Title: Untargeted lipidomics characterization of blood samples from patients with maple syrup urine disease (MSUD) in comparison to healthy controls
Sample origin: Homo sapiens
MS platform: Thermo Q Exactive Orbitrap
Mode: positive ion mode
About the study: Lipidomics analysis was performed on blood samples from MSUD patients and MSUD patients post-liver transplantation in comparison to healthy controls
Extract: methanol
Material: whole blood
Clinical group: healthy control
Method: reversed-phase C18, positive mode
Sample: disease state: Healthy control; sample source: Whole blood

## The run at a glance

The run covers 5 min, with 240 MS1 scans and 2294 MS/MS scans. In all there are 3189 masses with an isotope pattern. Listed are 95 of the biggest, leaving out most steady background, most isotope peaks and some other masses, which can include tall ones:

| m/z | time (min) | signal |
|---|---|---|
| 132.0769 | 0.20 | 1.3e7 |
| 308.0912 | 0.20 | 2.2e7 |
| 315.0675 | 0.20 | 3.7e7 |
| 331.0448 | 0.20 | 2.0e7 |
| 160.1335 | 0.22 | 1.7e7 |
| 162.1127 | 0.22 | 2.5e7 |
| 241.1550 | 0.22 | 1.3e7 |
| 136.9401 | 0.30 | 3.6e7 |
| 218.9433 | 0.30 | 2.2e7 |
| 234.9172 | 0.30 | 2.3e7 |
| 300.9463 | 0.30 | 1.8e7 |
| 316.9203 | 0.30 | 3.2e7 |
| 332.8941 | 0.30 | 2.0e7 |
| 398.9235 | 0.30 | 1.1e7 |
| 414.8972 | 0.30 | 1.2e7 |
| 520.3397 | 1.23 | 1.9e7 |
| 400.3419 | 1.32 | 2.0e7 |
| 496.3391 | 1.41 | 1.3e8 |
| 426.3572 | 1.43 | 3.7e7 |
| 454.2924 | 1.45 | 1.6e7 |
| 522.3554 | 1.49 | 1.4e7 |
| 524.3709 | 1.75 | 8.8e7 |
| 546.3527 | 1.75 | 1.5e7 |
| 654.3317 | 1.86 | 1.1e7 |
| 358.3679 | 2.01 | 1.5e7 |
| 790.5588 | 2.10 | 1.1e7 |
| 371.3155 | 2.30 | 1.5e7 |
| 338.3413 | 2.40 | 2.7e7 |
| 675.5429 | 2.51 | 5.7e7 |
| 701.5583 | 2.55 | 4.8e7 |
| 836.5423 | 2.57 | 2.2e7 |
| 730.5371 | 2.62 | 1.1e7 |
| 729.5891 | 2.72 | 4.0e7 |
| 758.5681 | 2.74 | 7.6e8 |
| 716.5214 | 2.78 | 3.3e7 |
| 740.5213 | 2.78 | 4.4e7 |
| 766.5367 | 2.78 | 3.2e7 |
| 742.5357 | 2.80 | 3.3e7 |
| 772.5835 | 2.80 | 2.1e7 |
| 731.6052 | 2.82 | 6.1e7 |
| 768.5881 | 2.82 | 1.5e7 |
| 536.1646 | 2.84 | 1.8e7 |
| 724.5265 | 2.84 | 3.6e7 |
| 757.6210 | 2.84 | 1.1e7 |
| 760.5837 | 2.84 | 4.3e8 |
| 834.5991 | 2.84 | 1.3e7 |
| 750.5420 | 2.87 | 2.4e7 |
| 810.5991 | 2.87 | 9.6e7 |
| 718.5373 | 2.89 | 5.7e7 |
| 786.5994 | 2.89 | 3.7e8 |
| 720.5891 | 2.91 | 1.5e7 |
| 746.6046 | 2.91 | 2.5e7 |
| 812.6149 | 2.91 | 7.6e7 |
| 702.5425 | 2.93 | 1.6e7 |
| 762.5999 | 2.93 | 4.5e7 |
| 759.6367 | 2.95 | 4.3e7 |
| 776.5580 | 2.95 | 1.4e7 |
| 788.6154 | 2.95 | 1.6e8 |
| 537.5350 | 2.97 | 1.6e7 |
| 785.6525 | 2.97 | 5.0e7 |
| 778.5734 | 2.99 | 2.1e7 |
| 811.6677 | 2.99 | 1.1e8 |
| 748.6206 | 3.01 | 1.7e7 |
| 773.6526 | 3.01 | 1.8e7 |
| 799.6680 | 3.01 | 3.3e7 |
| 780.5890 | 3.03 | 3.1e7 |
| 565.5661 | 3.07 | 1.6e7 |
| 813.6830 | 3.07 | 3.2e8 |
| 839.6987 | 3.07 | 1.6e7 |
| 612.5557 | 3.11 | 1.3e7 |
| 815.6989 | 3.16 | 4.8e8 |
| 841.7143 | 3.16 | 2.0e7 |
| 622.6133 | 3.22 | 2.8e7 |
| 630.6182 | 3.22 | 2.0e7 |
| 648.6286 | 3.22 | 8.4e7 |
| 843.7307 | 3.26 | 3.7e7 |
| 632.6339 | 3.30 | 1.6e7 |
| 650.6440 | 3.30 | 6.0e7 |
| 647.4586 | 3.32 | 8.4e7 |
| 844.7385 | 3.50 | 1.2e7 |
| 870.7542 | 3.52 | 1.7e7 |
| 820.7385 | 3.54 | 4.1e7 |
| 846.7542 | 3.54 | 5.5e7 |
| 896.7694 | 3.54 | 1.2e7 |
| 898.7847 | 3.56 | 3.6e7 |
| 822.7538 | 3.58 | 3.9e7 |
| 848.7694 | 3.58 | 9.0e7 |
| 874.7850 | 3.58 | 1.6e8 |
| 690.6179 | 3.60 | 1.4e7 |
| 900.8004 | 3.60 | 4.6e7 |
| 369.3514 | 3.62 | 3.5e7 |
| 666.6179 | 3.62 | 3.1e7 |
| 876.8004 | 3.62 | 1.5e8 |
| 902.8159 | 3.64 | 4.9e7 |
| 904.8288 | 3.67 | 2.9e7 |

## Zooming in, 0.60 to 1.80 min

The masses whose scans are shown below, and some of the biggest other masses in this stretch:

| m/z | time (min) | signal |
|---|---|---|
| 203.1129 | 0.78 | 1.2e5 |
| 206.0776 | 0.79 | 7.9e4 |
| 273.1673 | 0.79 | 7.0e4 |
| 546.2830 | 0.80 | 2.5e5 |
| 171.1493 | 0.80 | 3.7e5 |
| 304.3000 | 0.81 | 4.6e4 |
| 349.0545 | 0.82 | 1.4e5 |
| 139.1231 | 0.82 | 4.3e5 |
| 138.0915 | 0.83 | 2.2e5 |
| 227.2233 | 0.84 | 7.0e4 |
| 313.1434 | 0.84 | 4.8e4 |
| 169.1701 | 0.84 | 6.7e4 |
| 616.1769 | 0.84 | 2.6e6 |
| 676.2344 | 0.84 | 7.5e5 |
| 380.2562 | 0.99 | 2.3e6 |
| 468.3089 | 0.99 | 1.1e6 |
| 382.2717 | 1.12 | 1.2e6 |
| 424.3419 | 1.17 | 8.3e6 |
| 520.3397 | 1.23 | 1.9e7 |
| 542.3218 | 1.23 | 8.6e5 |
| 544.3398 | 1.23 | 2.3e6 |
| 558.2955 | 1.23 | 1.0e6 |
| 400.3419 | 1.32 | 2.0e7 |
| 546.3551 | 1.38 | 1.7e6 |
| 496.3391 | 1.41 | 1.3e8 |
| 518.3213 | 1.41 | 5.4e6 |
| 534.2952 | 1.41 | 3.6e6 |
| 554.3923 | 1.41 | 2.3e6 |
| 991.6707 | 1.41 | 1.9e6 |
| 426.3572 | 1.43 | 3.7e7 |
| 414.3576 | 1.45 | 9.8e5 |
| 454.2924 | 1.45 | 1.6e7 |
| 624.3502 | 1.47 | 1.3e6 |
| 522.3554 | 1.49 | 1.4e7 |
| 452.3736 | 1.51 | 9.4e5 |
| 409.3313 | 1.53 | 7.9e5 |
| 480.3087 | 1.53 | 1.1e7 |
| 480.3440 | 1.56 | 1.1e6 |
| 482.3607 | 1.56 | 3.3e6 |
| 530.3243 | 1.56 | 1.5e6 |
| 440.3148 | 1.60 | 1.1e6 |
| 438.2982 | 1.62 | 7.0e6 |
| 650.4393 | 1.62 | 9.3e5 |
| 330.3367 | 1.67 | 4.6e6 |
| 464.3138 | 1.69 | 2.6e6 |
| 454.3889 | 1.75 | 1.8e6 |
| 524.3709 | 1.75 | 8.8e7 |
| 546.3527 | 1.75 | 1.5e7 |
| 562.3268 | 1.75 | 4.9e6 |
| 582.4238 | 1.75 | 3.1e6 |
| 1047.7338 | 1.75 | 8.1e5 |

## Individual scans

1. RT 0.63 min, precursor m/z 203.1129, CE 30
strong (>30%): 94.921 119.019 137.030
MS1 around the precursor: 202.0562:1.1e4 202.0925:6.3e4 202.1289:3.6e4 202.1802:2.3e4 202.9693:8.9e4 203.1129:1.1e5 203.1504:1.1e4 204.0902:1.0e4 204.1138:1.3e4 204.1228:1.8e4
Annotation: Probably not a sample metabolite as such: magnesium adduct ion, MgC8H19O4+. A better scan would help confirm this. The spectrum may be mixed.

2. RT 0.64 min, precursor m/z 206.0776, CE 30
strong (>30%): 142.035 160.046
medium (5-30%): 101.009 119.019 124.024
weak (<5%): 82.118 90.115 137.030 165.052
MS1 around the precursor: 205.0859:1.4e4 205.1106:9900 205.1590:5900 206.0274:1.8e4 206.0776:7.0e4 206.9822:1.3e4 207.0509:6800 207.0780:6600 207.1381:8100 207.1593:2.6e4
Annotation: Probably not a sample metabolite as such: magnesium adduct ion, MgC8H12N3O2+.

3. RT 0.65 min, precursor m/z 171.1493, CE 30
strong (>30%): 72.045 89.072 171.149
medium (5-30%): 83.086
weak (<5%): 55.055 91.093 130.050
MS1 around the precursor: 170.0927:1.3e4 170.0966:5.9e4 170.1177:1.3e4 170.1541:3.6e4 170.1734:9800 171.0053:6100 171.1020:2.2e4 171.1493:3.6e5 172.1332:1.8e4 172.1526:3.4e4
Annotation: Ion C9H19N2O+, likely [M+H]+ of C9H18N2O; structure open.
Chance of each structure for C9H18N2O [M+H]+:
3-Cyclohexyl-1,1-dimethylurea, CN(C)C(=O)NC1CCCCC1, p=28%
something else, p=72%
Peak assignments:
55.055 = C4H7+
72.045 = C3H6NO+ (C6H13N lost)
83.086 = C6H11+ (C3H8N2O lost)
89.072 = C3H9N2O+ (C6H10 lost)
171.149 = C9H19N2O+ (precursor)

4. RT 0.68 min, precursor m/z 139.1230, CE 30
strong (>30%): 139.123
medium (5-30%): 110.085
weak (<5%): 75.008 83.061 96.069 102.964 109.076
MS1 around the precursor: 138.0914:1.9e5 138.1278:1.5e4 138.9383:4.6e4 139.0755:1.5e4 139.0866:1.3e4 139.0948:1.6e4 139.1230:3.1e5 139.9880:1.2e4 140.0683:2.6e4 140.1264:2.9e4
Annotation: Ion formula C8H15N2+; adduct and structure open.
Chance of each structure:
C4mim, CCCCn1cc[n+](C)c1 as [M]+, p=20%
5-butan-2-yl-2-methyl-1H-imidazole, CCC(C)c1cnc(C)[nH]1 as [M+H]+, p=9%
5-butan-2-yl-1-methylimidazole, CCC(C)c1cncn1C as [M+H]+, p=5%
something else, p=66%
Peak assignments:
83.061 = C4H7N2+ (C4H8 lost)
109.076 = C6H9N2+ (C2H6 lost)
139.123 = C8H15N2+ (precursor)

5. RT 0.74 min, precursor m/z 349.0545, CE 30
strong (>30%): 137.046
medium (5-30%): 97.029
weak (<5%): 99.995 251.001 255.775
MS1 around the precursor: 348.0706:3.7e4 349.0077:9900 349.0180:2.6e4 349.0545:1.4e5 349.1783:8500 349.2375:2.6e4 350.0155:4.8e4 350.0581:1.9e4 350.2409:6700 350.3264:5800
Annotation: [M+H]+ of C10H13N4O8P; best candidate, uncertain: Inosine-5'-monophosphate, O=c1nc[nH]c2c1ncn2C1OC(COP(=O)(O)O)C(O)C1O.
Chance of each structure for C10H13N4O8P [M+H]+:
Inosine-5'-monophosphate, O=c1nc[nH]c2c1ncn2C1OC(COP(=O)(O)O)C(O)C1O, p=59%
something else, p=41%
Peak assignments:
97.029 = C5H5O2+

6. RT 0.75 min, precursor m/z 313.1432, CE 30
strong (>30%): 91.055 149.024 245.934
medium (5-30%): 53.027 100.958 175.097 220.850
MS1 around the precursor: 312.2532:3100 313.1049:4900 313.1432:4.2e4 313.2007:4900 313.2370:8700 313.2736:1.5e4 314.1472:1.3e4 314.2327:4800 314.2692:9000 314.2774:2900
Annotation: Tentatively Benzyl butyl phthalate, CCCCOC(=O)c1ccccc1C(=O)OCc1ccccc1 or a related isomer (C19H20O4, [M+H]+).
Peak assignments:
91.055 = C7H7+
149.024 = C8H5O3+
175.097 = C8H15O4+

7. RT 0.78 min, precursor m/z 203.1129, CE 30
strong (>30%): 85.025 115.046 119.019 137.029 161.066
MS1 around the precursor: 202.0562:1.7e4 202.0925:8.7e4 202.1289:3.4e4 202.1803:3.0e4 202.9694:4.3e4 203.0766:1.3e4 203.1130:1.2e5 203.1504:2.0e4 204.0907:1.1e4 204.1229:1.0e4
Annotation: Probably not a sample metabolite as such: magnesium adduct ion, MgC8H19O4+. A better scan would help confirm this. The spectrum may be mixed.

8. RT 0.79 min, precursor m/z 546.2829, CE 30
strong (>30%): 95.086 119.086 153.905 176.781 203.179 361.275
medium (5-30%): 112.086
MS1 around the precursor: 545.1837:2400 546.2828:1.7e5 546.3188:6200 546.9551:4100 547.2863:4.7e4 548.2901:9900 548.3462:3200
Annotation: Ion formula probably C26H45NO9P+.
Peak assignments:
95.086 = C7H11+
119.086 = C9H11+
361.275 = C23H37O3+

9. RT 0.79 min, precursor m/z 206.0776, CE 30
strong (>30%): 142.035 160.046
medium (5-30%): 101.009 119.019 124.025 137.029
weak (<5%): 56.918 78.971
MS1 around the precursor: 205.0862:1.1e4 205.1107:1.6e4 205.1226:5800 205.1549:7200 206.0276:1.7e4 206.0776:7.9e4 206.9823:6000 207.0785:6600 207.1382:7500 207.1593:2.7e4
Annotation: Probably not a sample metabolite as such: magnesium adduct ion, MgC8H12N3O2+.

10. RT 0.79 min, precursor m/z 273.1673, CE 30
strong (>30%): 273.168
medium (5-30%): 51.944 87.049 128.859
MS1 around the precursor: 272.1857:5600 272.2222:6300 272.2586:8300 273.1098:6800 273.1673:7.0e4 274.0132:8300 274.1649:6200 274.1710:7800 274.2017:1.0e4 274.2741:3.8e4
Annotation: Ion formula probably C12H26NaO5+. Another ion of the same compound would help confirm this.

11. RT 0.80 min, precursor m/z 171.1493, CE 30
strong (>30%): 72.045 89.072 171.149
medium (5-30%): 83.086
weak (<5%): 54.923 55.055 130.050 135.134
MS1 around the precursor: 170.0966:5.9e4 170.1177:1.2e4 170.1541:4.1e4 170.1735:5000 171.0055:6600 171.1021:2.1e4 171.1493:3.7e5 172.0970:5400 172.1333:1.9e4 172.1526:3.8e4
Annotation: Ion C9H19N2O+, likely [M+H]+ of C9H18N2O; structure open.
Chance of each structure for C9H18N2O [M+H]+:
3-Cyclohexyl-1,1-dimethylurea, CN(C)C(=O)NC1CCCCC1, p=28%
something else, p=72%
Peak assignments:
55.055 = C4H7+
72.045 = C3H6NO+ (C6H13N lost)
83.086 = C6H11+ (C3H8N2O lost)
89.072 = C3H9N2O+ (C6H10 lost)
171.149 = C9H19N2O+ (precursor)

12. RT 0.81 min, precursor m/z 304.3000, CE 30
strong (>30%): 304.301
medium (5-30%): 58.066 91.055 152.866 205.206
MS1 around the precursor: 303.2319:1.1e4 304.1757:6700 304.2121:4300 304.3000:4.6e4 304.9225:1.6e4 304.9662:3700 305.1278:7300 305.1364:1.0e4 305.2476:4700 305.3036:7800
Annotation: Ion formula probably C21H38N+.

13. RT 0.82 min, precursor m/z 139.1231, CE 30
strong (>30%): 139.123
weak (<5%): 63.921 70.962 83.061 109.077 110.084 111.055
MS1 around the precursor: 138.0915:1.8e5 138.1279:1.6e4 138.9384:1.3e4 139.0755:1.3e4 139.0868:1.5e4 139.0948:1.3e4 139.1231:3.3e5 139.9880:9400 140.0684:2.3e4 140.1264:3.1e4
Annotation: Ion C8H15N2+, likely [M+H]+ of C8H14N2; structure open.
Peak assignments:
83.061 = C4H7N2+ (C4H8 lost)
109.077 = C6H9N2+ (C2H6 lost)
139.123 = C8H15N2+ (precursor)

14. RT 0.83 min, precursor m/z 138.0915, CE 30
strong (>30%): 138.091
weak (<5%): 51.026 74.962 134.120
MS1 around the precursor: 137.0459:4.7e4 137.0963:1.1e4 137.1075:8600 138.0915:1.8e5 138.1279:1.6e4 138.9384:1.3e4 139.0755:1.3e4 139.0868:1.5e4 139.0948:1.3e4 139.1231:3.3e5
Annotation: Ion formula probably C8H12NO+.

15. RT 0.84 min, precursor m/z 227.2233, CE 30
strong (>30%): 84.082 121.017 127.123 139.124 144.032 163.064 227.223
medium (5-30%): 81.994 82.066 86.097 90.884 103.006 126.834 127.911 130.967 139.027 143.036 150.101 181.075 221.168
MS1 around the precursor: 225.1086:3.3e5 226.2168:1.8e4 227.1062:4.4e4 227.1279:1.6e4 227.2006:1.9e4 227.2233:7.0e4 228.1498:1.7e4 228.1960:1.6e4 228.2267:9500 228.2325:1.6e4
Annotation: Ion formula probably C12H27N4+. Some main peaks are unassigned, so the spectrum may be mixed. The spectrum may be mixed.

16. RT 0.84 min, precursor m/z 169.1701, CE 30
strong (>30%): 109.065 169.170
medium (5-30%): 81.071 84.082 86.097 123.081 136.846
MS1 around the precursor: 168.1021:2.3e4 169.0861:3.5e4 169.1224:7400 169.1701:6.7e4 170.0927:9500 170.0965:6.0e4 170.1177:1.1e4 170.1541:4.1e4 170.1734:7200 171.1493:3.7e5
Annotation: Ion formula probably C10H21N2+. The call may need more than this one scan. The spectrum may be mixed.

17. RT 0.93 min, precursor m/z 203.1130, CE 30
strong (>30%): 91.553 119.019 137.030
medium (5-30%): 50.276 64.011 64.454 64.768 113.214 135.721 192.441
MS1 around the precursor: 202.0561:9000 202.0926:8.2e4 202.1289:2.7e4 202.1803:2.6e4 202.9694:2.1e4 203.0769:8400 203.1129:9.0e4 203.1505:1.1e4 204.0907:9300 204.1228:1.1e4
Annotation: Probably not a sample metabolite as such: magnesium adduct ion, MgC8H19O4+. A better scan would help confirm this.

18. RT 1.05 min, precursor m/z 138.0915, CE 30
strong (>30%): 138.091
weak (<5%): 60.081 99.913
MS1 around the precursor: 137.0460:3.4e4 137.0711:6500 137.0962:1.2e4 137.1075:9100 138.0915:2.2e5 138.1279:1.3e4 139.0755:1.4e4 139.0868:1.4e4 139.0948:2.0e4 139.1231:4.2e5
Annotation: Ion formula probably C8H12NO+. A better scan would help confirm this.

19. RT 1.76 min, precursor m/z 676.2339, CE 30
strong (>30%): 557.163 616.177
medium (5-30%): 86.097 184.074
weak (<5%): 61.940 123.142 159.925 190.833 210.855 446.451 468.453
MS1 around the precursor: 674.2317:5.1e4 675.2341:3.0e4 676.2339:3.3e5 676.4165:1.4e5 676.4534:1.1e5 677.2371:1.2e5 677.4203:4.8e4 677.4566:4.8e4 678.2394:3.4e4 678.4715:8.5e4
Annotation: Candidate ion formulas, none certain: C43H34NO7+, score 0.34.

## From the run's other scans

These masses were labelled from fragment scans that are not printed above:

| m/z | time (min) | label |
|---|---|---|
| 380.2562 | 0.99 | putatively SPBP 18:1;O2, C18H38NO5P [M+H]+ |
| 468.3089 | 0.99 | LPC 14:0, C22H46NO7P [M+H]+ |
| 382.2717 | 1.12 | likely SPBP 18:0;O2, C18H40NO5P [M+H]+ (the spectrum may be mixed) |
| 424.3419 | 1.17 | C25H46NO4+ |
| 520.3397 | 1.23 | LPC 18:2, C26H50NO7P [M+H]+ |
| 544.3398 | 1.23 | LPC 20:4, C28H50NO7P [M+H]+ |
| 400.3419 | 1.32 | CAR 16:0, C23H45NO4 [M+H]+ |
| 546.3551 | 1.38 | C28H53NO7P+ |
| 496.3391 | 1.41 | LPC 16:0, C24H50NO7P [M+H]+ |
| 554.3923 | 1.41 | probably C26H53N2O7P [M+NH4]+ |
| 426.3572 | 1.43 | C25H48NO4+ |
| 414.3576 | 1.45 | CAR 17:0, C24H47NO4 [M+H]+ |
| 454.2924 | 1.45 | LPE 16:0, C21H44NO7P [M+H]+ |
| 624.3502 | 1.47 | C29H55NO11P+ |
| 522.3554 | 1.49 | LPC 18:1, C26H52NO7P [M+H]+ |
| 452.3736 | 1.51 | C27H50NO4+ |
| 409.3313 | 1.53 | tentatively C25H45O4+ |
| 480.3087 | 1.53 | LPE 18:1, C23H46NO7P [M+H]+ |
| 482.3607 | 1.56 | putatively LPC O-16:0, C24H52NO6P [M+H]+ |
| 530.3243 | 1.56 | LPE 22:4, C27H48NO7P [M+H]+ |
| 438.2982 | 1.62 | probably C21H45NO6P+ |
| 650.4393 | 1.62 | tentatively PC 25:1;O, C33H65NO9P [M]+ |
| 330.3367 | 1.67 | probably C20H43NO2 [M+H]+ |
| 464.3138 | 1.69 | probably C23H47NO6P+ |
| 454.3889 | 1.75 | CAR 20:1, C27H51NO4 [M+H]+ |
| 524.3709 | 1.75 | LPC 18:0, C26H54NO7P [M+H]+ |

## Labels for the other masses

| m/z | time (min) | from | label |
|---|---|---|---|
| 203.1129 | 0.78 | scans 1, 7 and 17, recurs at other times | probably a magnesium adduct ion (perhaps background, or a peak's tail) |
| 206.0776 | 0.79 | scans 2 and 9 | probably a magnesium adduct ion |
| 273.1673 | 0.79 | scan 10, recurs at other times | tentatively C12H26NaO5+ (perhaps background, or a peak's tail) |
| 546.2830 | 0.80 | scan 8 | tentatively C26H45NO9P+ |
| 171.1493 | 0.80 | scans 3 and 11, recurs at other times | probably C9H18N2O [M+H]+ (perhaps background, or a peak's tail) |
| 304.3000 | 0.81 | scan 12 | tentatively C21H38N+ |
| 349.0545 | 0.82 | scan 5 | tentatively Inosine-5'-monophosphate, C10H13N4O8P [M+H]+ |
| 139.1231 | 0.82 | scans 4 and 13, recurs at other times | probably C8H14N2 [M+H]+ (perhaps background, or a peak's tail) |
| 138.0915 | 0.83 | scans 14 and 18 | tentatively C8H12NO+ |
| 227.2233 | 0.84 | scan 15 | tentatively C12H27N4+ (the spectrum may be mixed) |
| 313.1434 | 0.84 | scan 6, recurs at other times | tentatively Benzyl butyl phthalate or an isomer, C19H20O4 [M+H]+, usually a lab contaminant (perhaps background, or a peak's tail) |
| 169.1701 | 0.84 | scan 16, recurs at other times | tentatively C10H21N2+ (the spectrum may be mixed) (perhaps background, or a peak's tail) |
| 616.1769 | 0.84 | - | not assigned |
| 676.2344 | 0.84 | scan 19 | not assigned |
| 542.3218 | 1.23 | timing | probably [M+Na]+ of the molecule that gives 520.3397 (LPC 18:2) |
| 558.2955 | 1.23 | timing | probably [M+K]+ of the molecule that gives 520.3397 (LPC 18:2) |
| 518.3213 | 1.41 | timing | probably [M+Na]+ of the molecule that gives 496.3391 (LPC 16:0) |
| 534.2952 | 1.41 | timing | probably [M+K]+ of the molecule that gives 496.3391 (LPC 16:0) |
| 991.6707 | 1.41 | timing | probably [2M+H]+ of the molecule that gives 496.3391 (LPC 16:0) |
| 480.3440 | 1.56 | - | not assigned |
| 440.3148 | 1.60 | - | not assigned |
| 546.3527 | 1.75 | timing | probably [M+Na]+ of the molecule that gives 524.3709 (LPC 18:0) |
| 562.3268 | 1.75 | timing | probably [M+K]+ of the molecule that gives 524.3709 (LPC 18:0) |
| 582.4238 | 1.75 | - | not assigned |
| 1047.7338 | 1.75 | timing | probably [2M+H]+ of the molecule that gives 524.3709 (LPC 18:0) |

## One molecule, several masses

- At 1.23 min, 3 masses probably come from one molecule, LPC 18:2 (C26H50NO7P): 520.3397 [M+H]+, 542.3218 [M+Na]+ and 558.2955 [M+K]+.
- At 1.41 min, 4 masses probably come from one molecule, LPC 16:0 (C24H50NO7P): 496.3391 [M+H]+, 518.3213 [M+Na]+, 534.2952 [M+K]+ and 991.6707 [2M+H]+.
- At 1.75 min, 4 masses probably come from one molecule, LPC 18:0 (C26H54NO7P): 524.3709 [M+H]+, 546.3527 [M+Na]+, 562.3268 [M+K]+ and 1047.7338 [2M+H]+.